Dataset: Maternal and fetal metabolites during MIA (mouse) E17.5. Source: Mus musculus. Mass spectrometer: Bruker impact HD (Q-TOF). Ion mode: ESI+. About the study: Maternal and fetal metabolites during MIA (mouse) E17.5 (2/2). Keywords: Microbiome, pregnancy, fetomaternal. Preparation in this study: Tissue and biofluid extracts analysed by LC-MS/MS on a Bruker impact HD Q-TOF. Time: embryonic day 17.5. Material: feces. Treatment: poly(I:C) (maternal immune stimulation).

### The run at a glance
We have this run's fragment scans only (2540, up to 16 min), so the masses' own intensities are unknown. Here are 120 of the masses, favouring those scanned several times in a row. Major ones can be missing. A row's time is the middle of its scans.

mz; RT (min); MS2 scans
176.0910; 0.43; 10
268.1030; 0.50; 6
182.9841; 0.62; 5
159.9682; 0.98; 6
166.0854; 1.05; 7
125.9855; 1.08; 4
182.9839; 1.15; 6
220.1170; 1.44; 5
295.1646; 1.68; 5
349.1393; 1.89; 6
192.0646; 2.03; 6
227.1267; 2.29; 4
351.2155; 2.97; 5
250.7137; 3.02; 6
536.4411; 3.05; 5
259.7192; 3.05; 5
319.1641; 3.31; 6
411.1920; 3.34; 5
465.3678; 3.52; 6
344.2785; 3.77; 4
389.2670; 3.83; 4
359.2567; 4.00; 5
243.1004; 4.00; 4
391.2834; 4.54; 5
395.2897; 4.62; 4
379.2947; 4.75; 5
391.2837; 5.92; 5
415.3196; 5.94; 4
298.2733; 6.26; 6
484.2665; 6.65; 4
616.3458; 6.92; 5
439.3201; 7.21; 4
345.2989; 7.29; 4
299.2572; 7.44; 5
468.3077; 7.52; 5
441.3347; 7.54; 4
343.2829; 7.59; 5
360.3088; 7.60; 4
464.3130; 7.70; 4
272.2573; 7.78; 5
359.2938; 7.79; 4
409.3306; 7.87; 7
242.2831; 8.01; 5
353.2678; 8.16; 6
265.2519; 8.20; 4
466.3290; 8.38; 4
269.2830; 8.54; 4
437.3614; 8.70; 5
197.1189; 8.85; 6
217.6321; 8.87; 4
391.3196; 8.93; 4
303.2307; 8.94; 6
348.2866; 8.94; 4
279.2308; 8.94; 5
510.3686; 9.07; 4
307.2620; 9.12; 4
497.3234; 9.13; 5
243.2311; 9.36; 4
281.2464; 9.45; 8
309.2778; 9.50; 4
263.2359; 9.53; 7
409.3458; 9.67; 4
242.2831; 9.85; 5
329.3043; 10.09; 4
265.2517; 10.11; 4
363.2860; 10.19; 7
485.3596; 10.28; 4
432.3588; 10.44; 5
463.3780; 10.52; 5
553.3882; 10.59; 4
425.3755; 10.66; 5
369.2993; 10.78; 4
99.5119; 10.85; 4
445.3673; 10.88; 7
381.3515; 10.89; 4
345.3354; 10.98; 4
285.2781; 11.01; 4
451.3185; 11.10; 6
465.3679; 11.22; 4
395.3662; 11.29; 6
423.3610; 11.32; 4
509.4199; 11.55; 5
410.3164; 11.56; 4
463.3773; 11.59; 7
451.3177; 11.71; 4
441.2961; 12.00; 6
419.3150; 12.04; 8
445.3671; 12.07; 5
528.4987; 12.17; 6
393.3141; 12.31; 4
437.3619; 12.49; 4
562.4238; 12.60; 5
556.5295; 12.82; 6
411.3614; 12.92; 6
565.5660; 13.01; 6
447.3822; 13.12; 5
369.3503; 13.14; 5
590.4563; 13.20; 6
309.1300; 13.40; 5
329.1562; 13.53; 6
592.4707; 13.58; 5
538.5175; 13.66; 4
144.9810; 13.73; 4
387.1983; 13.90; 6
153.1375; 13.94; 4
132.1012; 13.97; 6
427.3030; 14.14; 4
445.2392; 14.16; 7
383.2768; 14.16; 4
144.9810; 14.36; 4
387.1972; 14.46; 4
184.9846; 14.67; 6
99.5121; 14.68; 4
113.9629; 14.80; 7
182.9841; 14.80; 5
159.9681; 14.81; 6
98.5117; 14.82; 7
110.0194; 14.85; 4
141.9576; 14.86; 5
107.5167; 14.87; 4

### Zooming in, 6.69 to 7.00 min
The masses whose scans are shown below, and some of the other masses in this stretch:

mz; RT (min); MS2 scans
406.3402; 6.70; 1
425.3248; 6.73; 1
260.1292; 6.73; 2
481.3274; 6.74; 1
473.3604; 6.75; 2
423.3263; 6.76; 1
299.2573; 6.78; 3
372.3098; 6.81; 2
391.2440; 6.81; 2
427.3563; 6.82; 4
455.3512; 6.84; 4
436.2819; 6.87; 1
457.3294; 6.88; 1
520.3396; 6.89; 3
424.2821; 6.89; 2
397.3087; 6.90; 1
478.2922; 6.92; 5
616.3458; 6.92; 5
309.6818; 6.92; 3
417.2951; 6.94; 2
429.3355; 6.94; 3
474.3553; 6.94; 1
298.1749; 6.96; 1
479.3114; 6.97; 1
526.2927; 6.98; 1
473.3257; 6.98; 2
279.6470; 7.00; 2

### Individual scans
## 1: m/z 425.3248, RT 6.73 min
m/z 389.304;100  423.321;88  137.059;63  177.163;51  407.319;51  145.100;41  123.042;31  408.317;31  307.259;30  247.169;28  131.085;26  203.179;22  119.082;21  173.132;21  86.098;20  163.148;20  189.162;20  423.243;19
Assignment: Neutral losses: 2 H2O to 389.304. Low-mass fragments fit 173.132 C13H17+, 163.148 C12H19+, 145.100 C11H13+, 131.085 C10H11+. Formula: undetermined. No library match.

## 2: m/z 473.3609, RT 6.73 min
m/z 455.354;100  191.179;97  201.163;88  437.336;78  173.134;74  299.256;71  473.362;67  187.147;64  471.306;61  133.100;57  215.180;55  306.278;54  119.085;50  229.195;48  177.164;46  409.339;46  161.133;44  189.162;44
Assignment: Ion C30H49O4+, likely [M+H]+ of C30H48O4; structure open.
Peak assignments: 473.362 C30H49O4+ (precursor); 437.336 C30H45O2+ loss of 2 H2O; 299.256 C18H35O3+; 229.195 C17H25+; 201.163 C15H21+; 191.179 C14H23+; 189.162 C14H21+; 187.147 C14H19+; 177.164 C13H21+; 161.133 C12H17+; 133.100 C10H13+; 119.085 C9H11+
Chance of each structure for C30H48O4 [M+H]+: Maslinic acid, CC1(C)CCC2(C(=O)O)CCC3(C)C(=CCC4C5(C)CC(O)C(O)C(C)(C)C5CCC43C)C2C1, p=0.27; Echinocystic acid, CC1(C)CCC2(C(=O)O)C(O)CC3(C)C(=CCC4C5(C)CCC(O)C(C)(C)C5CCC43C)C2C1, p=0.10; CC1(C(=O)O)CCC2(C)CCC3(C)C(=CC(O)C4C5(C)CCC(O)C(C)(C)C5CCC43C)C2C1, p=0.08; mesembryanthemoidigenic acid, CC1(CO)CCC2(C(=O)O)CCC3(C)C(=CCC4C5(C)CCC(O)C(C)(C)C5CCC43C)C2C1, p=0.08; Hederagenin, CC1(C)CCC2(C(=O)O)CCC3(C)C(=CCC4C5(C)CCC(O)C(C)(CO)C5CCC43C)C2C1, p=0.07; something else, p=0.40

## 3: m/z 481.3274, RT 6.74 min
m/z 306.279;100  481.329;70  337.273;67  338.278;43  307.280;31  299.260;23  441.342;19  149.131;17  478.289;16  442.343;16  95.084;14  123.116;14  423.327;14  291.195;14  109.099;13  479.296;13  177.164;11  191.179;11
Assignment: Ion C29H46NaO4+, likely [M+Na]+ of C29H46O4; structure open. This ion alone may not settle the call.
Peak assignments: 481.329 C29H46NaO4+ (precursor); 337.273 C21H37O3+; 291.195 C18H27O3+; 191.179 C14H23+; 149.131 C11H17+; 123.116 C9H15+

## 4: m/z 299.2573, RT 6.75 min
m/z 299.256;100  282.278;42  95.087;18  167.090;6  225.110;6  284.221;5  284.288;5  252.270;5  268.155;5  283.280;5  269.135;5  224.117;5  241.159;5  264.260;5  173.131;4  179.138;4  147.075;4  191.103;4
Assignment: Ion formula probably C18H35O3+.

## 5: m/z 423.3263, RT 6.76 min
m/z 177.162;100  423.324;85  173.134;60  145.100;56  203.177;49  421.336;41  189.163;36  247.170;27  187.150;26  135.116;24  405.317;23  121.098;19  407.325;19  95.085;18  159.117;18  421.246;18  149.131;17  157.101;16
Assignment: Ion formula probably C29H43O2+.
Peak assignments: 423.324 C29H43O2+ (precursor); 203.177 C15H23+; 189.163 C14H21+; 177.162 C13H21+; 159.117 C12H15+; 157.101 C12H13+; 149.131 C11H17+; 145.100 C11H13+; 135.116 C10H15+; 95.085 C7H11+

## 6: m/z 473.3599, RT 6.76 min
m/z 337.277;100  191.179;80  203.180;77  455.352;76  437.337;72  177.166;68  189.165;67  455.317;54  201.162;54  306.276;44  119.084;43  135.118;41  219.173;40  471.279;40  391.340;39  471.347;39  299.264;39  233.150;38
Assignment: Composition C30H49O4+; not identified further.

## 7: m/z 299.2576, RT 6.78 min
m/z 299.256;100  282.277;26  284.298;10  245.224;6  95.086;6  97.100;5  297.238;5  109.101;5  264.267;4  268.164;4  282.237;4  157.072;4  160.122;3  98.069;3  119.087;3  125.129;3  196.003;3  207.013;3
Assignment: Ion formula probably C18H35O3+.

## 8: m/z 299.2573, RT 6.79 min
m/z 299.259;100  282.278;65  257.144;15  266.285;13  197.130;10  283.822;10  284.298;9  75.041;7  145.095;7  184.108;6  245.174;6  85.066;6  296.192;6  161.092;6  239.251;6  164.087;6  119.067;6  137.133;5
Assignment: Ion formula probably C18H35O3+. Much of the strong signal is not assigned to this ion.

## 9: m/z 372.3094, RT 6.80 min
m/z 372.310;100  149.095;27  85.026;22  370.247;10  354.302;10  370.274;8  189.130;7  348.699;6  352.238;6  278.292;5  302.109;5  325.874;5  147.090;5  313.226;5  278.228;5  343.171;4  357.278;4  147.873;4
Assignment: Composition C21H42NO4+; not identified further. This scan alone may not settle the call.

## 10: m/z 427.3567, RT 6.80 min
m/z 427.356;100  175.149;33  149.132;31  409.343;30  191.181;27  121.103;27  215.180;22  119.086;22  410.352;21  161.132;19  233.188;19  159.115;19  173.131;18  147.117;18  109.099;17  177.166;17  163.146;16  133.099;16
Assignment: Composition C29H47O2+; not identified further.

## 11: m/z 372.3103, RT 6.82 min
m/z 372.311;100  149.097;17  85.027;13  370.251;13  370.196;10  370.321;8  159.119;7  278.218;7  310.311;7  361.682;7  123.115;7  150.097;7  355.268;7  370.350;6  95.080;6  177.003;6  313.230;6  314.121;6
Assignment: Ion formula probably C21H42NO4+.

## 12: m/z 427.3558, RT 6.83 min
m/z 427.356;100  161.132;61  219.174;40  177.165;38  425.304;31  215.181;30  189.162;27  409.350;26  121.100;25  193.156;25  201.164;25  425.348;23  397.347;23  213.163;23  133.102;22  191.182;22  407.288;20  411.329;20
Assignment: Composition C29H47O2+; not identified further.

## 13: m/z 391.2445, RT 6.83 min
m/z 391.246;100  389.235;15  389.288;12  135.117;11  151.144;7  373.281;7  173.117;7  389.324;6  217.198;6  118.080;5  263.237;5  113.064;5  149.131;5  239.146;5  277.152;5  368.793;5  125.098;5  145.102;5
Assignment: Low-mass fragments fit 149.131 C11H17+. Formula: undetermined. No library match.

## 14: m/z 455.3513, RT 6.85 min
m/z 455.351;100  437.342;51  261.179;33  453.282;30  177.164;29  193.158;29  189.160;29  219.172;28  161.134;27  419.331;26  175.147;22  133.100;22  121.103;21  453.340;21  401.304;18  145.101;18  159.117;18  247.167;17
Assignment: Composition C30H47O3+; not identified further.

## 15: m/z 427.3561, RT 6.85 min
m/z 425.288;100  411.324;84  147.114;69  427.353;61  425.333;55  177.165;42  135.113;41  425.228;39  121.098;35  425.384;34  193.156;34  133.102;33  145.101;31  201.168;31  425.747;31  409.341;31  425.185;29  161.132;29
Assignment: Ion formula probably C29H47O2+. Much of the strong signal is not assigned to this ion.

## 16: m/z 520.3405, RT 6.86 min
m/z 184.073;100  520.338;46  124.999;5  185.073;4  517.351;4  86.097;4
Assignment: Likely the lipid LPC 18:2 (C26H50NO7P, [M+H]+).
Peak assignments: 520.338 C26H51NO7P+ (precursor); 184.073 C5H15NO4P+; 124.999 C2H6O4P+

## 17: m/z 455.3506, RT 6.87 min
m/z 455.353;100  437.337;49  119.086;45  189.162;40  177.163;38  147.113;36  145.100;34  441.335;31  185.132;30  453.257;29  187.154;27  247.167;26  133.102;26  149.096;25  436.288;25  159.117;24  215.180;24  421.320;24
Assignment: Composition C30H47O3+; not identified further.

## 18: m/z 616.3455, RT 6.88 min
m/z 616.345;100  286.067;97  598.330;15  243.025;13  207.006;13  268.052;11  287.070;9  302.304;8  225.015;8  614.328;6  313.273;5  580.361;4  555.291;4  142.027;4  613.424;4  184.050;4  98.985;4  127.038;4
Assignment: Ion C27H55NO12P+, likely [M+H]+ of C27H54NO12P; structure open.
Peak assignments: 616.345 C27H55NO12P+ (precursor); 598.330 C27H53NO11P+ loss of H2O; 555.291 C25H48O11P+ loss of C2H7NO; 313.273 C19H37O3+; 302.304 C18H40NO2+; 286.067 C8H17NO8P+; 243.025 C6H12O8P+; 225.015 C6H10O7P+

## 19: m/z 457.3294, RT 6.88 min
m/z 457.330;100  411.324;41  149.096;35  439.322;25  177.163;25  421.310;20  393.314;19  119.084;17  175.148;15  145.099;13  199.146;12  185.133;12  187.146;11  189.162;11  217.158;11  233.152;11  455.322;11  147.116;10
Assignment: Ion C29H45O4+, likely [M+H]+ of C29H44O4; structure open.
Peak assignments: 457.330 C29H45O4+ (precursor); 421.310 C29H41O2+ loss of 2 H2O; 411.324 C28H43O2+ loss of CH2O2; 393.314 C28H41O+ loss of CH2O2 + H2O; 233.152 C15H21O2+; 217.158 C15H21O+; 199.146 C15H19+; 189.162 C14H21+; 187.146 C14H19+; 177.163 C13H21+; 175.148 C13H19+; 149.096 C10H13O+; 147.116 C11H15+; 145.099 C11H13+; 119.084 C9H11+

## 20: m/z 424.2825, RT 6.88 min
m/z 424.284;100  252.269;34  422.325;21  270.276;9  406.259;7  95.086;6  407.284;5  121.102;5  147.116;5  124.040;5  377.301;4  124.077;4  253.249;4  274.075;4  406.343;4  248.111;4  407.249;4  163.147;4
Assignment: Ion formula probably C27H38NO3+.

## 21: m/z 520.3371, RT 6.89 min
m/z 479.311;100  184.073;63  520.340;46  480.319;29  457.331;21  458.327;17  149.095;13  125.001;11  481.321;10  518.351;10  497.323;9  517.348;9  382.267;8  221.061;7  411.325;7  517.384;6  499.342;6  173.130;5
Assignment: Ion formula probably C26H51NO7P+.
Peak assignments: 520.340 C26H51NO7P+ (precursor); 479.311 C24H48O7P+ loss of C2H3N; 382.267 C18H41NO5P+; 149.095 C10H13O+

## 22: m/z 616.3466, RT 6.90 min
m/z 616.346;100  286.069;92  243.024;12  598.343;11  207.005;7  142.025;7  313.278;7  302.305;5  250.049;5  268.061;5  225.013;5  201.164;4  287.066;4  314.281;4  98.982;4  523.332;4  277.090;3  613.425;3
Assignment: Ion C27H55NO12P+, likely [M+H]+ of C27H54NO12P; structure open.
Peak assignments: 616.346 C27H55NO12P+ (precursor); 314.281 C22H36N+; 302.305 C18H40NO2+; 287.066 C12H16O6P+; 250.049 C15H8NO3+; 243.024 C6H12O8P+; 225.013 C6H10O7P+; 207.005 C6H8O6P+; 201.164 C15H21+; 142.025 C2H9NO4P+

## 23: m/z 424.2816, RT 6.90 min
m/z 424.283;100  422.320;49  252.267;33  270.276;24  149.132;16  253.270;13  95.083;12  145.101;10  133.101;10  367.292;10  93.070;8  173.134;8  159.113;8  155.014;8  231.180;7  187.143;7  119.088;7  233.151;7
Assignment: Low-mass fragments fit 149.132 C11H17+, 145.101 C11H13+, 133.101 C10H13+, 93.070 C7H9+. Formula: undetermined. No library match.

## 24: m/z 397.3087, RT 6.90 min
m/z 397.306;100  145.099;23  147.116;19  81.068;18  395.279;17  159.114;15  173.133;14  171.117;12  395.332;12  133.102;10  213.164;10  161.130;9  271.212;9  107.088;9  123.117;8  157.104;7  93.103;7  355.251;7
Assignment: Composition C27H41O2+; not identified further. This scan alone may not settle the call.

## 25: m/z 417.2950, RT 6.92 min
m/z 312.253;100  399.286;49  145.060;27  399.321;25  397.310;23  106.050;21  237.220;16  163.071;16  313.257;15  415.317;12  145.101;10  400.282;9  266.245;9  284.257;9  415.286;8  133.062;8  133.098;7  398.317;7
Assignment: Ion formula probably C21H41N2O6+. This scan alone may not settle the call.
Peak assignments: 312.253 C18H34NO3+; 284.257 C17H34NO2+; 266.245 C17H32NO+; 237.220 C16H29O+; 163.071 C5H11N2O4+; 145.101 C11H13+; 145.060 C5H9N2O3+

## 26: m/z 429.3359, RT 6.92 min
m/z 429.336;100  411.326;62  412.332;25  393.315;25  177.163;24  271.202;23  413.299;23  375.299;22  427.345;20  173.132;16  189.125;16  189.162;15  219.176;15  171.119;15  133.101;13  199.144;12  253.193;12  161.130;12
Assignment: Ion C28H45O3+, likely [M+H]+ of C28H44O3; structure open.

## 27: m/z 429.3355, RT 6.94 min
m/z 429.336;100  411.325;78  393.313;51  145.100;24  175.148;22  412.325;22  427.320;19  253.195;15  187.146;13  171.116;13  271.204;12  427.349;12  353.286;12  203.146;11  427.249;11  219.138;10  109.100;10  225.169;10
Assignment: Composition C28H45O3+; not identified further.
Peak assignments: 429.336 C28H45O3+ (precursor); 411.325 C28H43O2+ loss of H2O; 393.313 C28H41O+ loss of 2 H2O; 271.204 C19H27O+; 253.195 C19H25+; 219.138 C14H19O2+; 187.146 C14H19+; 175.148 C13H19+; 171.116 C13H15+; 145.100 C11H13+; 109.100 C8H13+

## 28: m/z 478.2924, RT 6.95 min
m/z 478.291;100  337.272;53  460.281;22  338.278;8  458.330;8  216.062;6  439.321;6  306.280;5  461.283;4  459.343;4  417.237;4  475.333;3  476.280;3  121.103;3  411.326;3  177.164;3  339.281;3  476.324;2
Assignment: lysophosphatidylethanolamine; LPE 18:2; C23H44NO7P; [M+H]+. The chain is known only by its carbons and double bonds.
Peak assignments: 478.291 C23H45NO7P+ (precursor); 460.281 C23H43NO6P+ loss of H2O; 417.237 C21H38O6P+ loss of C2H7NO; 338.278 C17H41NO3P+; 337.272 C21H37O3+; 216.062 C5H15NO6P+

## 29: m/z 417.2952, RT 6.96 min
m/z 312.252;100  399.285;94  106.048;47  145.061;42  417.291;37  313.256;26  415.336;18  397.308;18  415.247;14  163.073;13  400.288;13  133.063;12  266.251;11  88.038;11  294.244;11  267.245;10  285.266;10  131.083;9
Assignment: Ion C21H41N2O6+, likely [M+H]+ of C21H40N2O6; structure open.
Peak assignments: 417.291 C21H41N2O6+ (precursor); 399.285 C21H39N2O5+ loss of H2O; 312.252 C18H34NO3+; 145.061 C5H9N2O3+; 133.063 C9H9O+; 106.048 C3H8NO3+; 88.038 C3H6NO2+
Chance of each structure for C21H40N2O6 [M+H]+: CCCCCCCCCCCCCC(O)CC(=O)NCC(=O)NC(CO)C(=O)O (in silico), p=0.20; CC(C)CCCCCCCCCCC(O)CC(=O)NCC(=O)NC(CO)C(=O)O (in silico), p=0.04; something else, p=0.76

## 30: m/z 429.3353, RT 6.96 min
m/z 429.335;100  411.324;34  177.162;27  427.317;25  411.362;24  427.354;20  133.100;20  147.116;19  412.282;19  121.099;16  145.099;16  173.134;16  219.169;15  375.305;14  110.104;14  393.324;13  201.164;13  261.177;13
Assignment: Composition C28H45O3+; not identified further.

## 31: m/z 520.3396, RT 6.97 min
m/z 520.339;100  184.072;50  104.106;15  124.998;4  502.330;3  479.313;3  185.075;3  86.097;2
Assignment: LPC 18:2, C26H50NO7P, [M+H]+; lysophosphatidylcholine by its class-specific fragments.
Peak assignments: 520.339 C26H51NO7P+ (precursor); 502.330 C26H49NO6P+ loss of H2O; 479.313 C24H48O7P+ loss of C2H3N; 184.072 C5H15NO4P+; 124.998 C2H6O4P+; 104.106 C5H14NO+

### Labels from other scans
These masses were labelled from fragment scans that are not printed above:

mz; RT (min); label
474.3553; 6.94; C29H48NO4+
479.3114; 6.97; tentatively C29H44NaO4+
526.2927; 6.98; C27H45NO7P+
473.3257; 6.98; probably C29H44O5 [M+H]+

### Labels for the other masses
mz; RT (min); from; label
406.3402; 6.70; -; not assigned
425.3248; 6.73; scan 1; not assigned
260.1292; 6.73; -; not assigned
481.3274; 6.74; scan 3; probably C29H46O4 [M+Na]+
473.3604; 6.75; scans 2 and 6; probably C30H48O4 [M+H]+
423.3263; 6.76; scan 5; tentatively C29H43O2+
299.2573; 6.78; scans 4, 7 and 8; tentatively C18H35O3+
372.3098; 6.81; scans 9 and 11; probably C21H42NO4+
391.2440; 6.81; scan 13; not assigned
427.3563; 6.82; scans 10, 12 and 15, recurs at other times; probably C29H47O2+ (perhaps background, or a peak's tail)
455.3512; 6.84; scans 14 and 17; probably C30H47O3+
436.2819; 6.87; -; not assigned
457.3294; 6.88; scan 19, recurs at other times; probably C29H44O4 [M+H]+ (perhaps background, or a peak's tail)
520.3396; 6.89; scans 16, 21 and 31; likely LPC 18:2, C26H50NO7P [M+H]+
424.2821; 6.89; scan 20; tentatively C27H38NO3+
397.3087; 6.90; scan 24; probably C27H41O2+
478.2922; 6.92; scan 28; LPE 18:2, C23H44NO7P [M+H]+
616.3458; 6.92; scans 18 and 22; probably C27H54NO12P [M+H]+
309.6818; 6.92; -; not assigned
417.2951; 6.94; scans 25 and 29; probably C21H40N2O6 [M+H]+
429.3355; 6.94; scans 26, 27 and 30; probably C28H44O3 [M+H]+
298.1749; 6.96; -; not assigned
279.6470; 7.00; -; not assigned